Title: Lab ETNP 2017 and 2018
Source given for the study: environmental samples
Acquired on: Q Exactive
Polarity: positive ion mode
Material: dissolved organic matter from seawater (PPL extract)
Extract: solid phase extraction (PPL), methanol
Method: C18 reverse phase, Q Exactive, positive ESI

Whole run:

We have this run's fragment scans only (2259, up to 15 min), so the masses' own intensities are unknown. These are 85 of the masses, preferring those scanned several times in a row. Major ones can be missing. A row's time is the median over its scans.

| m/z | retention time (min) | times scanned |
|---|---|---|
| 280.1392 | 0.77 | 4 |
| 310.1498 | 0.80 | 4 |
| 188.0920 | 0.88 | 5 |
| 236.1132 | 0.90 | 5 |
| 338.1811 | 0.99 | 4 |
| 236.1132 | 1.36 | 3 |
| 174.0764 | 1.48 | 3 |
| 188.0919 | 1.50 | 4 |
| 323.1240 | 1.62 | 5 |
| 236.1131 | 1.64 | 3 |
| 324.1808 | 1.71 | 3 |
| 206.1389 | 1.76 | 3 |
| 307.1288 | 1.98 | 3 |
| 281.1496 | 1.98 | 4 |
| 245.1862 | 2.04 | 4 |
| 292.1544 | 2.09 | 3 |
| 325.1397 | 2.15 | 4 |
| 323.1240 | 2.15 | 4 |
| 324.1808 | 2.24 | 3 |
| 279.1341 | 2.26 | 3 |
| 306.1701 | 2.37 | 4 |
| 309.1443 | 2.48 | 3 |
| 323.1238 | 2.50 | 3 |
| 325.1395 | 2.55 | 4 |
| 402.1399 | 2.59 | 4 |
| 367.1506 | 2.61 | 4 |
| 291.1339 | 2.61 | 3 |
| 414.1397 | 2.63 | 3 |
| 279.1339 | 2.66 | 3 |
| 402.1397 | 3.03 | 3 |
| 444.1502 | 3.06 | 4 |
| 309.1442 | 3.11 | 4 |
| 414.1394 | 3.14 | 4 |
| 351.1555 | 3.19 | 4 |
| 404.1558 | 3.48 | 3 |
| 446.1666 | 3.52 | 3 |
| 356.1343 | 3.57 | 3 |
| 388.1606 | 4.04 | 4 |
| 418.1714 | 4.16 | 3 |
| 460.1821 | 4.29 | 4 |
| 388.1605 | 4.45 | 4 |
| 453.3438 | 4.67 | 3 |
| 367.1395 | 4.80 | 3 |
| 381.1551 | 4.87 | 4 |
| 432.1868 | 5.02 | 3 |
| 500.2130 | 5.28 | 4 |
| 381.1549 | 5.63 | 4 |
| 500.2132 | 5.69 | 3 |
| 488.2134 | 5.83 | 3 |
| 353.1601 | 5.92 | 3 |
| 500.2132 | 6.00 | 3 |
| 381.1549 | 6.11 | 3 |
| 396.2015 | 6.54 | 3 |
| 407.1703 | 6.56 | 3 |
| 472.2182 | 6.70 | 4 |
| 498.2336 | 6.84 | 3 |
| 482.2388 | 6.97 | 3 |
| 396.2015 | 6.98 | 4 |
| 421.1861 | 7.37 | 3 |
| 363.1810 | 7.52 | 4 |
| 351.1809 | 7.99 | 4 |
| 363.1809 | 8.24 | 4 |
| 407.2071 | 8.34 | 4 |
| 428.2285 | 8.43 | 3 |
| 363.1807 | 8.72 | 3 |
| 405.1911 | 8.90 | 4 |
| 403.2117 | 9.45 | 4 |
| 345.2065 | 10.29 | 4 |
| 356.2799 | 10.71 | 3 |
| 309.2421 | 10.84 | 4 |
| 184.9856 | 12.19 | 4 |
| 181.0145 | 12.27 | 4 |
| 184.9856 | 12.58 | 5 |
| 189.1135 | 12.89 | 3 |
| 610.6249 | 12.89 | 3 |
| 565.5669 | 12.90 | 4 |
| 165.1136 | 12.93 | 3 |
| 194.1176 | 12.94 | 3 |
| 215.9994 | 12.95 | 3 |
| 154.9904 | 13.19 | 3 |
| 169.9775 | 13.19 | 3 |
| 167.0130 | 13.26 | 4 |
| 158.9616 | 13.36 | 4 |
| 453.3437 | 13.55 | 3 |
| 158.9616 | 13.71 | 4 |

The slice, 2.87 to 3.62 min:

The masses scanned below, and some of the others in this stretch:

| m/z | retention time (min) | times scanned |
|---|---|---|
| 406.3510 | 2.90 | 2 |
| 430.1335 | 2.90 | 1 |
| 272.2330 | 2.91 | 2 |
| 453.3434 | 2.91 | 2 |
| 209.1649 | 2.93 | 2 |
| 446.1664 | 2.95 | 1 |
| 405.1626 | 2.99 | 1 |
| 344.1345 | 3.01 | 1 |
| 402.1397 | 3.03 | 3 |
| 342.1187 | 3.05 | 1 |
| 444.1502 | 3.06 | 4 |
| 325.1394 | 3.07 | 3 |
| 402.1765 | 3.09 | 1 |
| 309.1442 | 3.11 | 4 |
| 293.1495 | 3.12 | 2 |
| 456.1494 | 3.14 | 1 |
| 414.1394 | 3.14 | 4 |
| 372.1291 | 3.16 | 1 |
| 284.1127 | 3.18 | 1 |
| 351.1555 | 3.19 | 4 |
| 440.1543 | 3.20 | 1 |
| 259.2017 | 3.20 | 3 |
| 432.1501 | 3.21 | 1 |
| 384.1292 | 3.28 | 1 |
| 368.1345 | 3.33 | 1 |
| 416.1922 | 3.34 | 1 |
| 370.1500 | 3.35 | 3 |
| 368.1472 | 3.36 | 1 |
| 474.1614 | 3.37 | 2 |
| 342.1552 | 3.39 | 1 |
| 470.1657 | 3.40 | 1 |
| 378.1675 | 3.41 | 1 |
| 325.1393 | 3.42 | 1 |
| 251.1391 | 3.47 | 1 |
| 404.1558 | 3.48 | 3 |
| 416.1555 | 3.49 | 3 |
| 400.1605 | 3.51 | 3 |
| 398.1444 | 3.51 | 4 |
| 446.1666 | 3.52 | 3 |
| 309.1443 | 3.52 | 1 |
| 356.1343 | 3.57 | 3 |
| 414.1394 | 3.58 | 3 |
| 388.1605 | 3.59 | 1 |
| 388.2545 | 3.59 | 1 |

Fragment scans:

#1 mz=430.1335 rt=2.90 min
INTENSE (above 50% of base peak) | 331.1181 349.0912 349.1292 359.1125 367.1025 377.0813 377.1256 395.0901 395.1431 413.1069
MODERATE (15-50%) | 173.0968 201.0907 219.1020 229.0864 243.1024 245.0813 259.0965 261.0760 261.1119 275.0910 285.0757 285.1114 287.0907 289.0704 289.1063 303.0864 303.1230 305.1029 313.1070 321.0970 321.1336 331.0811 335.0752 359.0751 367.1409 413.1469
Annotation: Ion C18H24NO11+, likely [M+NH4]+ of C18H20O11; structure open. Estimated probability 0.93.
Peak assignments: 173.0968 C12H13O+; 201.0907 C13H13O2+; 219.1020 C13H15O3+; 229.0864 C14H13O3+; 243.1024 C15H15O3+; 245.0813 C14H13O4+; 259.0965 C15H15O4+; 261.0760 C14H13O5+; 261.1119 C15H17O4+; 275.0910 C15H15O5+; 285.0757 C16H13O5+; 285.1114 C17H17O4+; 287.0907 C16H15O5+; 289.0704 C15H13O6+; 289.1063 C16H17O5+; 303.0864 C16H15O6+; 303.1230 C17H19O5+; 305.1029 C16H17O6+; 321.0970 C16H17O7+; 321.1336 C17H21O6+; 331.0811 C17H15O7+; 335.0752 C16H15O8+; 349.0912 C17H17O8+; 359.0751 C18H15O8+; 367.1025 C17H19O9+ (loss of CH5NO2); 413.1069 C18H21O11+ (loss of NH3)

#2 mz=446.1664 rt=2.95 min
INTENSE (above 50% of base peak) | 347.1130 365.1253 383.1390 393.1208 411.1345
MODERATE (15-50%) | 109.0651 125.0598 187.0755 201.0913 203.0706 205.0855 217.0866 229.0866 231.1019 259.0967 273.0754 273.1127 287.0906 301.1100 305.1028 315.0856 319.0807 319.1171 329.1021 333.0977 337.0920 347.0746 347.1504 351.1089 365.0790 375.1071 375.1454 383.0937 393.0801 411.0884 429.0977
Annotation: Ion C19H28NO11+, likely [M+NH4]+ of C19H24O11; structure open. This scan alone may not settle the call. Estimated probability 0.90.
Peak assignments: 109.0651 C7H9O+; 125.0598 C7H9O2+; 187.0755 C12H11O2+; 201.0913 C13H13O2+; 203.0706 C12H11O3+; 205.0855 C12H13O3+; 217.0866 C13H13O3+; 229.0866 C14H13O3+; 231.1019 C14H15O3+; 273.1127 C16H17O4+; 287.0906 C16H15O5+; 305.1028 C16H17O6+; 315.0856 C17H15O6+; 319.0807 C16H15O7+; 319.1171 C17H19O6+; 329.1021 C18H17O6+; 333.0977 C17H17O7+; 337.0920 C16H17O8+; 347.0746 C17H15O8+; 347.1130 C18H19O7+; 351.1089 C17H19O8+; 375.1071 C19H19O8+

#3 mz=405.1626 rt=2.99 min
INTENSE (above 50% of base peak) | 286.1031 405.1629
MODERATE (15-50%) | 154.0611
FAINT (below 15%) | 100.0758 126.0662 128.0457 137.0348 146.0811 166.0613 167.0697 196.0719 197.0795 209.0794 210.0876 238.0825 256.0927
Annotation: Fragments with one fitting formula: 154.0611 C6H8N3O2+, 146.0811 C6H12NO3+, 126.0662 C5H8N3O+, 100.0758 C5H10NO+. Ranked ion formulas (unconfirmed): C15H25N4O9+, score 0.16.

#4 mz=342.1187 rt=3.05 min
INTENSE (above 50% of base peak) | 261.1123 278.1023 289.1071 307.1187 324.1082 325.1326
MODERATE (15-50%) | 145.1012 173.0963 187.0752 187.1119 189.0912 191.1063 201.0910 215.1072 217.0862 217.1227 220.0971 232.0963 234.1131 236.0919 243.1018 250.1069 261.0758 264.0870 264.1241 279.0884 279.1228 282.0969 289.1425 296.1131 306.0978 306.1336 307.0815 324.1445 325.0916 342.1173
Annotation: Ion C15H20NO8+, likely [M+H]+ of C15H19NO8; structure open. Estimated probability 0.84.
Peak assignments: 145.1012 C11H13+; 173.0963 C12H13O+; 187.0752 C12H11O2+; 187.1119 C13H15O+; 189.0912 C12H13O2+; 191.1063 C12H15O2+; 201.0910 C13H13O2+; 215.1072 C14H15O2+; 217.0862 C13H13O3+; 217.1227 C14H17O2+; 220.0971 C12H14NO3+; 232.0963 C13H14NO3+; 234.1131 C13H16NO3+; 236.0919 C12H14NO4+; 250.1069 C13H16NO4+ (loss of C2H4O4); 261.0758 C14H13O5+; 264.0870 C13H14NO5+ (loss of C2H6O3); 264.1241 C14H18NO4+ (loss of CH2O4); 278.1023 C14H16NO5+ (loss of CH2O2 + H2O); 282.0969 C13H16NO6+ (loss of C2H4O2); 296.1131 C14H18NO6+ (loss of CH2O2); 306.0978 C15H16NO6+ (loss of 2 H2O); 307.0815 C15H15O7+ (loss of H2O + NH3); 324.1082 C15H18NO7+ (loss of H2O); 325.0916 C15H17O8+ (loss of NH3); 342.1173 C15H20NO8+ precursor

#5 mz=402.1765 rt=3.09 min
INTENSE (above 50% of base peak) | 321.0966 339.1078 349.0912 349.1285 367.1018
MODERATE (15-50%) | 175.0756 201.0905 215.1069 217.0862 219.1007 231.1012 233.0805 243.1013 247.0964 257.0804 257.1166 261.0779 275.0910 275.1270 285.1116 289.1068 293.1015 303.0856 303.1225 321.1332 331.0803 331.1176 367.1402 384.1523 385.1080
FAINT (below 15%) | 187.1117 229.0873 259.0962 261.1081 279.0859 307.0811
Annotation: Ion C18H28NO9+, likely [M+NH4]+ of C18H24O9; structure open. Estimated probability 0.98.
Peak assignments: 175.0756 C11H11O2+; 187.1117 C13H15O+; 201.0905 C13H13O2+; 215.1069 C14H15O2+; 217.0862 C13H13O3+; 219.1007 C13H15O3+; 243.1013 C15H15O3+; 257.0804 C15H13O4+; 257.1166 C16H17O3+; 259.0962 C15H15O4+; 275.0910 C15H15O5+; 275.1270 C16H19O4+; 285.1116 C17H17O4+; 289.1068 C16H17O5+; 293.1015 C15H17O6+; 303.0856 C16H15O6+; 303.1225 C17H19O5+; 307.0811 C15H15O7+; 321.0966 C16H17O7+; 321.1332 C17H21O6+; 331.1176 C18H19O6+; 339.1078 C16H19O8+; 349.1285 C18H21O7+ (loss of 2 H2O + NH3); 367.1402 C18H23O8+ (loss of H2O + NH3)

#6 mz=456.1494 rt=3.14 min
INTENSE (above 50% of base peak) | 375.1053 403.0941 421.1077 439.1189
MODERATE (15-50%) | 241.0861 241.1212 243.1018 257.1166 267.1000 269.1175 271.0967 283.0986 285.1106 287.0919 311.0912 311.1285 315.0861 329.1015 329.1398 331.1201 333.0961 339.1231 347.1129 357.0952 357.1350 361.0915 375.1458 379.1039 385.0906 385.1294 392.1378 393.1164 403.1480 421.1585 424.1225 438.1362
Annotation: Best ion formula, uncertain: C20H26NO11+. Estimated probability 0.53.
Peak assignments: 241.0861 C15H13O3+; 241.1212 C16H17O2+; 243.1018 C15H15O3+; 257.1166 C16H17O3+; 269.1175 C17H17O3+; 271.0967 C16H15O4+; 287.0919 C16H15O5+; 311.0912 C18H15O5+; 311.1285 C19H19O4+; 315.0861 C17H15O6+; 329.1015 C18H17O6+; 329.1398 C19H21O5+; 333.0961 C17H17O7+; 347.1129 C18H19O7+; 357.0952 C19H17O7+; 361.0915 C18H17O8+; 379.1039 C18H19O9+ (loss of C2H7NO2); 385.0906 C20H17O8+; 393.1164 C19H21O9+ (loss of CH5NO2); 403.1480 C17H25NO10+•; 424.1225 C19H22NO10+ (loss of CH4O)

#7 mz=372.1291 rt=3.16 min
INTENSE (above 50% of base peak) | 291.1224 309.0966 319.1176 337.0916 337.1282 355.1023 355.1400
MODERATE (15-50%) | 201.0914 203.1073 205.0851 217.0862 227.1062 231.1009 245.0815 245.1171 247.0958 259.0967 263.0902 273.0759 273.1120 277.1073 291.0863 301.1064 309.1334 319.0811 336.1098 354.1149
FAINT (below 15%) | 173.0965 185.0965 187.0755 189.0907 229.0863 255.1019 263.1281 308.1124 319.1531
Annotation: Ion formula C16H22NO9+; adduct and structure open. Estimated probability 1.00.
Peak assignments: 173.0965 C12H13O+; 185.0965 C13H13O+; 187.0755 C12H11O2+; 189.0907 C12H13O2+; 201.0914 C13H13O2+; 203.1073 C13H15O2+; 205.0851 C12H13O3+; 217.0862 C13H13O3+; 227.1062 C15H15O2+; 229.0863 C14H13O3+; 231.1009 C14H15O3+; 245.0815 C14H13O4+; 245.1171 C15H17O3+; 247.0958 C14H15O4+; 259.0967 C15H15O4+; 263.0902 C14H15O5+; 263.1281 C15H19O4+; 273.0759 C15H13O5+; 277.1073 C15H17O5+ (loss of CH5NO4); 291.0863 C15H15O6+; 308.1124 C15H18NO6+ (loss of CH2O2 + H2O); 309.0966 C15H17O7+ (loss of CH5NO2); 319.0811 C16H15O7+ (loss of 2 H2O + NH3); 337.0916 C16H17O8+ (loss of H2O + NH3); 355.1023 C16H19O9+ (loss of NH3)

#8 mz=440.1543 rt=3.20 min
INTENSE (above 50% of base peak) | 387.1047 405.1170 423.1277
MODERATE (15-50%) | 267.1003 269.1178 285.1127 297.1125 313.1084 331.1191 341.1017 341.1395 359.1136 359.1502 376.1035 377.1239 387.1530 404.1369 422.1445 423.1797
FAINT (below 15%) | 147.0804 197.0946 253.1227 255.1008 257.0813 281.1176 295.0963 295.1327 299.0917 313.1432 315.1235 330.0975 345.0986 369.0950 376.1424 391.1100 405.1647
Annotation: Best ion formula, uncertain: C18H27NNaO10+. Another ion of the same compound would help confirm this. Estimated probability 0.51.
Peak assignments: 147.0804 C10H11O+; 197.0946 C12H14NaO+; 253.1227 C17H17O2+; 255.1008 C16H15O3+; 257.0813 C15H13O4+; 269.1178 C17H17O3+; 285.1127 C17H17O4+; 299.0917 C17H15O5+; 330.0975 C17H16NO6+; 345.0986 C18H17O7+; 387.1530 C17H25NO9+•; 422.1445 C18H25NNaO9+ (loss of H2O); 423.1277 C18H24NaO10+ (loss of NH3)

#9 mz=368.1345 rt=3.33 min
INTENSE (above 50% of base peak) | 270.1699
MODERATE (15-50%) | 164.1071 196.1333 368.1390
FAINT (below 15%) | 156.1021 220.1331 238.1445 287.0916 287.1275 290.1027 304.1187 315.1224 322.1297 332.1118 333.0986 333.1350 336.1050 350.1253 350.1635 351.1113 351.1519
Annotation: Best ion formula, uncertain: C17H22NO8+. This scan alone may not settle the call.

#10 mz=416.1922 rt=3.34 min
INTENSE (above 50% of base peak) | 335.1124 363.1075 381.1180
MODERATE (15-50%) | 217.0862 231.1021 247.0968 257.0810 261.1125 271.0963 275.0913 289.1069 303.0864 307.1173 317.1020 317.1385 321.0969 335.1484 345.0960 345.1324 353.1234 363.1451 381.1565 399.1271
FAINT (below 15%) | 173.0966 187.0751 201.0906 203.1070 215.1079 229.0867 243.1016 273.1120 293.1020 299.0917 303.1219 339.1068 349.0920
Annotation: Reads as metal adduct ion. Estimated probability 0.86.

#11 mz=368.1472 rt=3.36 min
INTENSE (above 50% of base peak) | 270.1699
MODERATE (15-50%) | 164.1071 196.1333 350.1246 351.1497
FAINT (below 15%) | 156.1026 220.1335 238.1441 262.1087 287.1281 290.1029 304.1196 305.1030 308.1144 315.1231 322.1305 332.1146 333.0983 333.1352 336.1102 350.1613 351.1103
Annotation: Best ion formula, uncertain: C14H27NO8P+. Estimated probability 0.82.
Peak assignments: 156.1026 C8H14NO2+; 164.1071 C10H14NO+; 196.1333 C11H18NO2+; 220.1335 C13H18NO2+; 238.1441 C13H20NO3+; 262.1087 C14H16NO4+; 270.1699 C14H24NO4+ (loss of H3PO4); 333.1352 C14H24NO6P+•

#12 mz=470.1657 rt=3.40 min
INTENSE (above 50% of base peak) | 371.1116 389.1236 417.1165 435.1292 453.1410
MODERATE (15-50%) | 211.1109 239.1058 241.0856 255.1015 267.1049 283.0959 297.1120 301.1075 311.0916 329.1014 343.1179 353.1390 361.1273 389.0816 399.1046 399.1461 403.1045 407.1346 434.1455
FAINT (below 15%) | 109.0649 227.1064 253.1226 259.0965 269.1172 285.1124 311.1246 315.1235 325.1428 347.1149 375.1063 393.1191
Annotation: Best ion formula, uncertain: C21H28NO11+. Estimated probability 0.81.
Peak assignments: 109.0649 C7H9O+; 211.1109 C15H15O+; 227.1064 C15H15O2+; 239.1058 C16H15O2+; 241.0856 C15H13O3+; 253.1226 C17H17O2+; 255.1015 C16H15O3+; 259.0965 C15H15O4+; 269.1172 C17H17O3+; 285.1124 C17H17O4+; 297.1120 C18H17O4+; 301.1075 C17H17O5+; 311.0916 C18H15O5+; 315.1235 C18H19O5+; 325.1428 C20H21O4+; 329.1014 C18H17O6+; 343.1179 C19H19O6+; 361.1273 C19H21O7+; 371.1116 C20H19O7+; 375.1063 C19H19O8+; 389.1236 C20H21O8+; 393.1191 C19H21O9+ (loss of C2H7NO2); 403.1045 C20H19O9+; 407.1346 C20H23O9+ (loss of CH5NO2); 417.1165 C21H21O9+ (loss of 2 H2O + NH3); 434.1455 C21H24NO9+ (loss of 2 H2O); 435.1292 C21H23O10+ (loss of H2O + NH3); 453.1410 C21H25O11+ (loss of NH3)

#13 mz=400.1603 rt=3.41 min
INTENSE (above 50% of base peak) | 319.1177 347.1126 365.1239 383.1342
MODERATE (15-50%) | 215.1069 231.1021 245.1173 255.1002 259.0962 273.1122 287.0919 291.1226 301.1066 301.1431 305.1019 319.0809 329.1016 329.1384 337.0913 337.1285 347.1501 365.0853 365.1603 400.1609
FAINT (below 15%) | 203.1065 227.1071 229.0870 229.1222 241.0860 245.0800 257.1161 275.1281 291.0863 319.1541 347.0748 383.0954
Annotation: Ion C18H26NO9+, likely [M+NH4]+ of C18H22O9; structure open. Estimated probability 0.96.
Peak assignments: 203.1065 C13H15O2+; 215.1069 C14H15O2+; 227.1071 C15H15O2+; 229.1222 C15H17O2+; 231.1021 C14H15O3+; 241.0860 C15H13O3+; 245.1173 C15H17O3+; 257.1161 C16H17O3+; 259.0962 C15H15O4+; 273.1122 C16H17O4+; 275.1281 C16H19O4+; 287.0919 C16H15O5+; 291.0863 C15H15O6+; 291.1226 C16H19O5+; 301.1066 C17H17O5+; 305.1019 C16H17O6+; 319.0809 C16H15O7+; 319.1177 C17H19O6+; 329.1016 C18H17O6+; 337.0913 C16H17O8+; 337.1285 C17H21O7+ (loss of CH5NO2); 347.1126 C18H19O7+ (loss of 2 H2O + NH3); 365.1239 C18H21O8+ (loss of H2O + NH3); 383.1342 C18H23O9+ (loss of NH3); 400.1609 C18H26NO9+ precursor

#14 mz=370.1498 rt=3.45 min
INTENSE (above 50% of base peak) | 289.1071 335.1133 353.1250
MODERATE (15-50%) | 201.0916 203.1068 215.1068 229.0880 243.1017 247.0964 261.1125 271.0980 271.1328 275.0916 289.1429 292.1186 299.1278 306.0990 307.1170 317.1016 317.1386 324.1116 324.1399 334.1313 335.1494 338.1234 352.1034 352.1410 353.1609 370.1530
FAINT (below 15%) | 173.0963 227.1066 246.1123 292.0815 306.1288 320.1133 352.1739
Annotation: Ion formula C17H24NO8+; adduct and structure open. Estimated probability 0.99.
Peak assignments: 173.0963 C12H13O+; 201.0916 C13H13O2+; 203.1068 C13H15O2+; 215.1068 C14H15O2+; 227.1066 C15H15O2+; 243.1017 C15H15O3+; 246.1123 C14H16NO3+; 247.0964 C14H15O4+; 261.1125 C15H17O4+; 271.0980 C16H15O4+; 275.0916 C15H15O5+; 289.1071 C16H17O5+; 292.0815 C14H14NO6+; 292.1186 C15H18NO5+ (loss of C2H6O3); 306.0990 C15H16NO6+; 307.1170 C16H19O6+ (loss of CH5NO2); 317.1016 C17H17O6+ (loss of 2 H2O + NH3); 320.1133 C16H18NO6+; 335.1133 C17H19O7+ (loss of H2O + NH3); 338.1234 C16H20NO7+ (loss of CH4O); 352.1410 C17H22NO7+ (loss of H2O); 353.1250 C17H21O8+ (loss of NH3); 370.1530 C17H24NO8+ precursor

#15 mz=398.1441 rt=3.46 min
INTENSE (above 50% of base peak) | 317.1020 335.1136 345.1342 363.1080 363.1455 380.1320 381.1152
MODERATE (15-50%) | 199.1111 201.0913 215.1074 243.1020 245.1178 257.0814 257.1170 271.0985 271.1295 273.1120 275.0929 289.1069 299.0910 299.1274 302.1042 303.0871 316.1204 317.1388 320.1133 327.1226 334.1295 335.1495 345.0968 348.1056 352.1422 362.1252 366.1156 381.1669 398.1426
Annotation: Ion formula C18H24NO9+; adduct and structure open. Estimated probability 0.95.
Peak assignments: 199.1111 C14H15O+; 201.0913 C13H13O2+; 215.1074 C14H15O2+; 243.1020 C15H15O3+; 245.1178 C15H17O3+; 257.0814 C15H13O4+; 257.1170 C16H17O3+; 273.1120 C16H17O4+; 275.0929 C15H15O5+; 289.1069 C16H17O5+; 299.0910 C17H15O5+; 303.0871 C16H15O6+; 317.1020 C17H17O6+; 320.1133 C16H18NO6+ (loss of C2H6O3); 334.1295 C17H20NO6+ (loss of CH2O2 + H2O); 335.1136 C17H19O7+ (loss of CH5NO2); 345.0968 C18H17O7+ (loss of 2 H2O + NH3); 362.1252 C18H20NO7+ (loss of 2 H2O); 363.1080 C18H19O8+ (loss of H2O + NH3); 398.1426 C18H24NO9+ precursor

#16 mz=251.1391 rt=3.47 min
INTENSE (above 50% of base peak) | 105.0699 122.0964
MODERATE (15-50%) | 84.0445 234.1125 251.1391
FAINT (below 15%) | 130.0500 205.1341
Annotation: Ion C13H19N2O3+, likely [M+H]+ of C13H18N2O3; structure open. Estimated probability 0.99. Class: Carboxylic acids and derivatives.
Peak assignments: 84.0445 C4H6NO+; 105.0699 C8H9+; 122.0964 C8H12N+; 130.0500 C5H8NO3+; 205.1341 C12H17N2O+ (loss of CH2O2); 234.1125 C13H16NO3+ (loss of NH3); 251.1391 C13H19N2O3+ precursor
Ranked candidates for C13H18N2O3 [M+H]+: 2-amino-5-oxo-5-(2-phenylethylamino)pentanoic acid, NC(CCC(=O)NCCc1ccccc1)C(=O)O (in silico), p=23%; something else, p=77%

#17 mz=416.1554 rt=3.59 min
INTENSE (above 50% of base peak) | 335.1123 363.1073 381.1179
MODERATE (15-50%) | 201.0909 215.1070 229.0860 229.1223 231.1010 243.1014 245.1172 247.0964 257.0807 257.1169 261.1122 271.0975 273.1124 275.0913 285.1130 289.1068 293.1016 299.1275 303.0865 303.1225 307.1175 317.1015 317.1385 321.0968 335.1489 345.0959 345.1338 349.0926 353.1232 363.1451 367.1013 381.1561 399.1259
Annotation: Ion C18H26NO10+, likely [M+NH4]+ of C18H22O10; structure open. Estimated probability 0.99.
Peak assignments: 201.0909 C13H13O2+; 215.1070 C14H15O2+; 229.1223 C15H17O2+; 231.1010 C14H15O3+; 243.1014 C15H15O3+; 245.1172 C15H17O3+; 247.0964 C14H15O4+; 257.0807 C15H13O4+; 257.1169 C16H17O3+; 261.1122 C15H17O4+; 271.0975 C16H15O4+; 273.1124 C16H17O4+; 275.0913 C15H15O5+; 285.1130 C17H17O4+; 289.1068 C16H17O5+; 293.1016 C15H17O6+; 303.0865 C16H15O6+; 303.1225 C17H19O5+; 307.1175 C16H19O6+; 317.1015 C17H17O6+; 321.0968 C16H17O7+; 335.1123 C17H19O7+; 345.0959 C18H17O7+; 349.0926 C17H17O8+; 353.1232 C17H21O8+ (loss of CH5NO2); 363.1073 C18H19O8+ (loss of 2 H2O + NH3); 367.1013 C17H19O9+; 381.1179 C18H21O9+ (loss of H2O + NH3)

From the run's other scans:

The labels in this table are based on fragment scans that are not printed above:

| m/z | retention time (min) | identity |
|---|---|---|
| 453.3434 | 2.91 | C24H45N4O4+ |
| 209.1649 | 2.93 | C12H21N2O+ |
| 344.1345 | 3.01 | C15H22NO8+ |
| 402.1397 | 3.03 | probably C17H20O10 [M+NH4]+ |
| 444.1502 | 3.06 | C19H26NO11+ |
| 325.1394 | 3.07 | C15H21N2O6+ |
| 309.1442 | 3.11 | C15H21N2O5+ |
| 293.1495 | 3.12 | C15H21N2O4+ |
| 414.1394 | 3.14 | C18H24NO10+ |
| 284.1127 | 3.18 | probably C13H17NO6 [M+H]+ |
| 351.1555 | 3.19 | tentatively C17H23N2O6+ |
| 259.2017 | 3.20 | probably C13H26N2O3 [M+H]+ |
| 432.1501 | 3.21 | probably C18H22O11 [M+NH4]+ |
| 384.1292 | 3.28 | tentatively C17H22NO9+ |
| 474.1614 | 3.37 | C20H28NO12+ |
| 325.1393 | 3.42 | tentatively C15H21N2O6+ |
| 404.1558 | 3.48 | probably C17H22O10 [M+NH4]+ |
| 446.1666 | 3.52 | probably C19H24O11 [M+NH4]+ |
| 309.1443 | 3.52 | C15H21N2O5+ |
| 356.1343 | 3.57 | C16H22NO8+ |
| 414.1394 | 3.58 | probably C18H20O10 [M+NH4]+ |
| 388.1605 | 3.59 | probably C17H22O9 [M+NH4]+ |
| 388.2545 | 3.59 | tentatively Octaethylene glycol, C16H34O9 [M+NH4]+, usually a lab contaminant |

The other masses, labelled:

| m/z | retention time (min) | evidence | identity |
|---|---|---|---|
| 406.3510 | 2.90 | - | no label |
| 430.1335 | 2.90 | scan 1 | probably C18H20O11 [M+NH4]+ |
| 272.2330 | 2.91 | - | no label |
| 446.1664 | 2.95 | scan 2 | probably C19H24O11 [M+NH4]+ |
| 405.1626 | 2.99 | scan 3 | no label |
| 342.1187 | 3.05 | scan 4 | probably C15H19NO8 [M+H]+ |
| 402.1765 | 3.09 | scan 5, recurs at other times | probably C18H24O9 [M+NH4]+ (perhaps background, or a peak's tail) |
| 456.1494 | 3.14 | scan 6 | tentatively C20H26NO11+ |
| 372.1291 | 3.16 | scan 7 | C16H22NO9+ |
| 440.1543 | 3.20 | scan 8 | tentatively C18H27NNaO10+ |
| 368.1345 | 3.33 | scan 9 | tentatively C17H22NO8+ |
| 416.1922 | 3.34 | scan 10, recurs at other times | probably a metal adduct ion (perhaps background, or a peak's tail) |
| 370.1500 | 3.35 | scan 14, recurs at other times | C17H24NO8+ (perhaps background, or a peak's tail) |
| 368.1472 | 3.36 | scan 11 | tentatively C14H27NO8P+ |
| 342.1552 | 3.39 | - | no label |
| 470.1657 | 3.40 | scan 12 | tentatively C21H28NO11+ |
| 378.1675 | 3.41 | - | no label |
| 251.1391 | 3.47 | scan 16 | probably C13H18N2O3 [M+H]+ |
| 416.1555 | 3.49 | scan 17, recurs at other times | probably C18H22O10 [M+NH4]+ (perhaps background, or a peak's tail) |
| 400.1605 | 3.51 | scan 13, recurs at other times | probably C18H22O9 [M+NH4]+ (perhaps background, or a peak's tail) |
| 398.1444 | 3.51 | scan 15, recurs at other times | C18H24NO9+ (perhaps background, or a peak's tail) |